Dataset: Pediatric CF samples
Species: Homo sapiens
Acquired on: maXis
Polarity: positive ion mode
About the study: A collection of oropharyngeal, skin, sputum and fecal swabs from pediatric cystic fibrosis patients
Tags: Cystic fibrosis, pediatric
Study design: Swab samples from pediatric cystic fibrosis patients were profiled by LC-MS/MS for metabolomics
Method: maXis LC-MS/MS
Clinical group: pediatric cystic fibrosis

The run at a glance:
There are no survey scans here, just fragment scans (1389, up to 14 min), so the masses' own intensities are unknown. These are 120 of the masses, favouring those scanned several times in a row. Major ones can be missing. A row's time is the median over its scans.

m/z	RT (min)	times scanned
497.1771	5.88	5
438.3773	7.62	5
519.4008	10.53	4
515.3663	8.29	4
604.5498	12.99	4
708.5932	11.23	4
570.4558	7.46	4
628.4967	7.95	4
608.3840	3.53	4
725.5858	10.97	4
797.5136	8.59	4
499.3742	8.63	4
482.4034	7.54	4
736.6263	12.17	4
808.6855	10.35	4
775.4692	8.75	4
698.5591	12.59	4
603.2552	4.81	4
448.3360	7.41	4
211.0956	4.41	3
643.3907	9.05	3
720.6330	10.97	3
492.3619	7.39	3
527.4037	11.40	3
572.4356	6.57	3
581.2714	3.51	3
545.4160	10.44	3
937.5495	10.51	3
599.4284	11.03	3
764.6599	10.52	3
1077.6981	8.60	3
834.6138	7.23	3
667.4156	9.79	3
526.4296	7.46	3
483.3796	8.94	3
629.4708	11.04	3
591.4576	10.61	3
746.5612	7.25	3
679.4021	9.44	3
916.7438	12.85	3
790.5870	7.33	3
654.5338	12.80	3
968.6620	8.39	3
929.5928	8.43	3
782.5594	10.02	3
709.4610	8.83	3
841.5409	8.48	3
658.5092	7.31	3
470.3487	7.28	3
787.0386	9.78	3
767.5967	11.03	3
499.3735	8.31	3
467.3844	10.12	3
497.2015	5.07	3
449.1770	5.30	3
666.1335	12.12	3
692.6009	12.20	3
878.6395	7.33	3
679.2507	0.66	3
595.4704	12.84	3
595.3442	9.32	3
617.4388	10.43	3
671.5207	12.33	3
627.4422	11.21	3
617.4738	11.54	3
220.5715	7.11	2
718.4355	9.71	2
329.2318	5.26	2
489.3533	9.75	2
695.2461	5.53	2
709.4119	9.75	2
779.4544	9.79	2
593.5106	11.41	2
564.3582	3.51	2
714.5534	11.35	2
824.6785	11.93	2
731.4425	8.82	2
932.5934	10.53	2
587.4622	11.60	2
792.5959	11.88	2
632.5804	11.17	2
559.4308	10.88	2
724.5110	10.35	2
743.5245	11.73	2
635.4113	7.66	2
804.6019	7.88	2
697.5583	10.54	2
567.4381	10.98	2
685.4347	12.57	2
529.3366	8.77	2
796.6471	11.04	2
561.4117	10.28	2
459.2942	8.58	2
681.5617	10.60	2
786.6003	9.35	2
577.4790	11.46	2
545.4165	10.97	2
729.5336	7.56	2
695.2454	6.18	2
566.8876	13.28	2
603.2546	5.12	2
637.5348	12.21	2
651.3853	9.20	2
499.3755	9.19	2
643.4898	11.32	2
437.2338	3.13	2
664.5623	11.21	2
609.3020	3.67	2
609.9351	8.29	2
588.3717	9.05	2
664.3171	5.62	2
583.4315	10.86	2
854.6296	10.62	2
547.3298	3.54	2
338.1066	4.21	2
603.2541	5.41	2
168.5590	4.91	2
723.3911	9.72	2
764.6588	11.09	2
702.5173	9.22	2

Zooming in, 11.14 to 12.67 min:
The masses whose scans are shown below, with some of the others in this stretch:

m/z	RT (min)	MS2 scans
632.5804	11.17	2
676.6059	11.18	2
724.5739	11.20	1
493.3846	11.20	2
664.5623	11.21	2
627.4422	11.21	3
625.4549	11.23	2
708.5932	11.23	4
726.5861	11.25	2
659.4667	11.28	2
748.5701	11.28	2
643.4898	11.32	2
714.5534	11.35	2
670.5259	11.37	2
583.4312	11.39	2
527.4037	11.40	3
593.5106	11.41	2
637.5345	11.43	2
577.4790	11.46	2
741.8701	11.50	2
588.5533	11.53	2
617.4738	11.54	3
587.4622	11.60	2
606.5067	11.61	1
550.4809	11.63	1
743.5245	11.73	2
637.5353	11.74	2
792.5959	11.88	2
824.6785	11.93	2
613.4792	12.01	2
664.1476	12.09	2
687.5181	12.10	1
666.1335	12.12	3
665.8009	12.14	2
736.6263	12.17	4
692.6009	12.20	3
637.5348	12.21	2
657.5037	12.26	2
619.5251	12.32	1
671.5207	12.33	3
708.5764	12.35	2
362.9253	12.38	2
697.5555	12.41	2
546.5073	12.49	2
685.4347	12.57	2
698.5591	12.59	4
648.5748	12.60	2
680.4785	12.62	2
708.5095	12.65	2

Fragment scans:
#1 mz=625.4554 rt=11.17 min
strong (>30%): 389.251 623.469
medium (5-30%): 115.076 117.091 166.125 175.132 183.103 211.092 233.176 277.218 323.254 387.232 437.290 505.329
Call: Fragments with one fitting formula: 117.091 C6H13O2+, 115.076 C6H11O2+.

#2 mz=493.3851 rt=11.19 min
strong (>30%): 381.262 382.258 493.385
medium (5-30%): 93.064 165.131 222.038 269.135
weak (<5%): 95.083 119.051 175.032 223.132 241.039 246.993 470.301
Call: Best ion formula, uncertain: C28H54NaO5+. This scan alone may not settle the call.

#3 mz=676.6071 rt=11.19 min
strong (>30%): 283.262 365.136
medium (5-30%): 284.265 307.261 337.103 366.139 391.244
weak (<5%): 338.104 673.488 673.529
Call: Likely CCCCCCCCCCCCCCCC(=O)OCCOCCOCCOCCOCCOCCCCCCCCCCCCC or a close isomer (C39H78O7, [M+NH4]+). Confidence 0.71.
Annotated peaks: 307.261 C20H35O2+; 283.262 C18H35O2+

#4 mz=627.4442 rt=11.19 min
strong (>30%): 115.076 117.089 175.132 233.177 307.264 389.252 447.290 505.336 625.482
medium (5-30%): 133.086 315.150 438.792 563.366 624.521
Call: Fragments with one fitting formula: 133.086 C6H13O3+.

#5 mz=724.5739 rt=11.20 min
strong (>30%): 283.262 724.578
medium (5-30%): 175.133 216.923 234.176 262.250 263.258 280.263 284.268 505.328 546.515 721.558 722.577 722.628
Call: Not annotated.

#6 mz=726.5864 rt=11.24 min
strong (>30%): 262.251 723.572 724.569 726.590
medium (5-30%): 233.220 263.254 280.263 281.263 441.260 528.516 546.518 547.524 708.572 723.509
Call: Likely the lipid HexCer 36:2;O2 (C42H79NO8, [M+H]+).

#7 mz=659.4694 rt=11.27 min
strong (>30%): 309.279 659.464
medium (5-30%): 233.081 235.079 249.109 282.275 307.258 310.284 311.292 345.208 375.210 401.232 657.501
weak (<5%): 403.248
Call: Unknown.

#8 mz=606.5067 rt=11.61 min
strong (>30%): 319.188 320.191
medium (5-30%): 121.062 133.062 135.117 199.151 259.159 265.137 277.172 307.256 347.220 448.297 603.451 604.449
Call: Best ion formula, uncertain: C37H68NO5+.

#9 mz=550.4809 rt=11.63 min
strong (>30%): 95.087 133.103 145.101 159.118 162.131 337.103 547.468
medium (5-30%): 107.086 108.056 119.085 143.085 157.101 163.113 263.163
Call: Best ion formula, uncertain: C34H64NO4+.

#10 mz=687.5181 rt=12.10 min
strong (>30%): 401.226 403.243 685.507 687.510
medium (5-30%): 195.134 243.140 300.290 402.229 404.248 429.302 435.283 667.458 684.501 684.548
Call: No annotation.

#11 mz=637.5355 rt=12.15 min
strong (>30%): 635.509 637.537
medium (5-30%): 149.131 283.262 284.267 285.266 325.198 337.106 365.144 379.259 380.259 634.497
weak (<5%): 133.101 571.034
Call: Best ion formula, uncertain: C39H73O6+. This scan alone may not settle the call.

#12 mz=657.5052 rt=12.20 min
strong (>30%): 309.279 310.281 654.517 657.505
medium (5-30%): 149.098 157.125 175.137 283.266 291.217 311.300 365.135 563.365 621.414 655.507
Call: Unassigned.

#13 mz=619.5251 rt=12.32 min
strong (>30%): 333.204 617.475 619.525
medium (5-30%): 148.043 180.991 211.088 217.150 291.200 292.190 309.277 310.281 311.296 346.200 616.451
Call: Best ion formula, uncertain: C39H71O5+. This scan alone may not settle the call.

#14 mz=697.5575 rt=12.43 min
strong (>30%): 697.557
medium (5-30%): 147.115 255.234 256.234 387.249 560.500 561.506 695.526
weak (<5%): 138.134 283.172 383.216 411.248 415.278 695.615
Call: Unknown.

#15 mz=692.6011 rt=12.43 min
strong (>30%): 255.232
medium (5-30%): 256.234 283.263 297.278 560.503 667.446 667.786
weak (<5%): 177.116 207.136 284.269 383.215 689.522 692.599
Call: Tentative formulas, best first: C39H82NO8+, score 0.65. Assuming C39H82NO8+: peaks explained: 560.503 C36H66NO3+, 297.278 C19H37O2+, 283.263 C18H35O2+, 255.232 C16H31O2+.

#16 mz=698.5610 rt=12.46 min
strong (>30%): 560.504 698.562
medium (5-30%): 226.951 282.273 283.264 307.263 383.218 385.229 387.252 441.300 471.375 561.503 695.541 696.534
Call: No confident match or formula.

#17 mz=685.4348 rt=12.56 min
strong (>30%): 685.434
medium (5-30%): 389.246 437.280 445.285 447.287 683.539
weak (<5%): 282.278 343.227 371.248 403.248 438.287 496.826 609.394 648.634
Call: Composition C42H63NaO4P+; not identified further. This ion alone may not settle the call.

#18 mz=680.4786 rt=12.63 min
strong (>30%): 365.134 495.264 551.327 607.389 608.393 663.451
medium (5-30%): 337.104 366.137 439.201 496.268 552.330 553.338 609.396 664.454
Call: [M+NH4]+ of C42H63O4P, probably Tris(2,4-di-tert-butylphenyl)phosphate, CC(C)(C)c1ccc(OP(=O)(Oc2ccc(C(C)(C)C)cc2C(C)(C)C)Oc2ccc(C(C)(C)C)cc2C(C)(C)C)c(C(C)(C)C)c1. Confidence 0.79. Likely class: Organic phosphoric acids and derivatives.
Annotated peaks: 663.451 C42H64O4P+ (loss of NH3); 607.389 C38H56O4P+ (loss of C4H11N); 551.327 C34H48O4P+; 495.264 C30H40O4P+; 439.201 C26H32O4P+
Ranked candidates for C42H63O4P [M+NH4]+: 0.79 Tris(2,4-di-tert-butylphenyl)phosphate, CC(C)(C)c1ccc(OP(=O)(Oc2ccc(C(C)(C)C)cc2C(C)(C)C)Oc2ccc(C(C)(C)C)cc2C(C)(C)C)c(C(C)(C)C)c1; 0.21 other

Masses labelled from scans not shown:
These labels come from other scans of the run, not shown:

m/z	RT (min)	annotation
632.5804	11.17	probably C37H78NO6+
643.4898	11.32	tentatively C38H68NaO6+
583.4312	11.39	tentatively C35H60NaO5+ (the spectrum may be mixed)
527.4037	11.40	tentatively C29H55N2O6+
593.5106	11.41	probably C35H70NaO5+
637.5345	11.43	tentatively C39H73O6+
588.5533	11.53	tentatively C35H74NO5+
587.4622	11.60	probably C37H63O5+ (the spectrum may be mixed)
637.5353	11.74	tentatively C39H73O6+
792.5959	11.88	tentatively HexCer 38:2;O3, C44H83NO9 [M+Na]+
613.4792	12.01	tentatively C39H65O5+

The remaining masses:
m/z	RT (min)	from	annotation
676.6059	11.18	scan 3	likely CCCCCCCCCCCCCCCC(=O)OCCOCCOCCOCCOCCOCCCCCCCCCCCCC or an isomer, C39H78O7 [M+NH4]+, usually a lab contaminant
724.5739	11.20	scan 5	not assigned
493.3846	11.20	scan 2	tentatively C28H54NaO5+
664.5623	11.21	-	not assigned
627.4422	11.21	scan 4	not assigned
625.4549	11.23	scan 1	not assigned
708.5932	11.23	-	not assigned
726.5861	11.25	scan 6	likely HexCer 36:2;O2, C42H79NO8 [M+H]+
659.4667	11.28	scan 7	not assigned
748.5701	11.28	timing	probably [M+Na]+ of the molecule that gives 726.5861 (likely HexCer 36:2;O2)
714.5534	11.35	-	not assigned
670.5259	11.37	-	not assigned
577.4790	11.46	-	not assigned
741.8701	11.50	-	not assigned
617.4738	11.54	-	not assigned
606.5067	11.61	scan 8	tentatively C37H68NO5+
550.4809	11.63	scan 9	tentatively C34H64NO4+
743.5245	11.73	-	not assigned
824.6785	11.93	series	probably a PEG-type polymer or detergent, in a series 44.026 Da apart in neutral mass
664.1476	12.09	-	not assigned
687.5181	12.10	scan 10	not assigned
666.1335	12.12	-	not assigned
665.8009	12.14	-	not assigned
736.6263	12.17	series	probably a PEG-type polymer or detergent, in a series 44.026 Da apart in neutral mass
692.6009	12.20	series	probably a PEG-type polymer or detergent, in a series 44.026 Da apart in neutral mass
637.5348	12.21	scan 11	tentatively C39H73O6+
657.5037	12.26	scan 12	not assigned
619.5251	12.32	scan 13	tentatively C39H71O5+
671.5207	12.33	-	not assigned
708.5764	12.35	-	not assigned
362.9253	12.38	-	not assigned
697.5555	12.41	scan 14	not assigned
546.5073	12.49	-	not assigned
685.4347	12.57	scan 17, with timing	probably [M+Na]+ of the molecule that gives 680.4785 (likely Tris(2,4-di-tert-butylphenyl)phosphate), usually a lab contaminant
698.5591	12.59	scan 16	not assigned
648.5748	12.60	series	probably a PEG-type polymer or detergent, in a series 44.026 Da apart in neutral mass
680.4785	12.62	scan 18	likely Tris(2,4-di-tert-butylphenyl)phosphate, C42H63O4P [M+NH4]+, usually a lab contaminant
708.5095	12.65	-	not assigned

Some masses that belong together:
- At 11.25 min, 2 masses probably come from one molecule, likely HexCer 36:2;O2 (C42H79NO8): 726.5861 [M+H]+ and 748.5701 [M+Na]+.
- At 12.62 min, 2 masses probably come from one molecule, likely Tris(2,4-di-tert-butylphenyl)phosphate (C42H63O4P), usually a lab contaminant: 680.4785 [M+NH4]+ and 685.4347 [M+Na]+.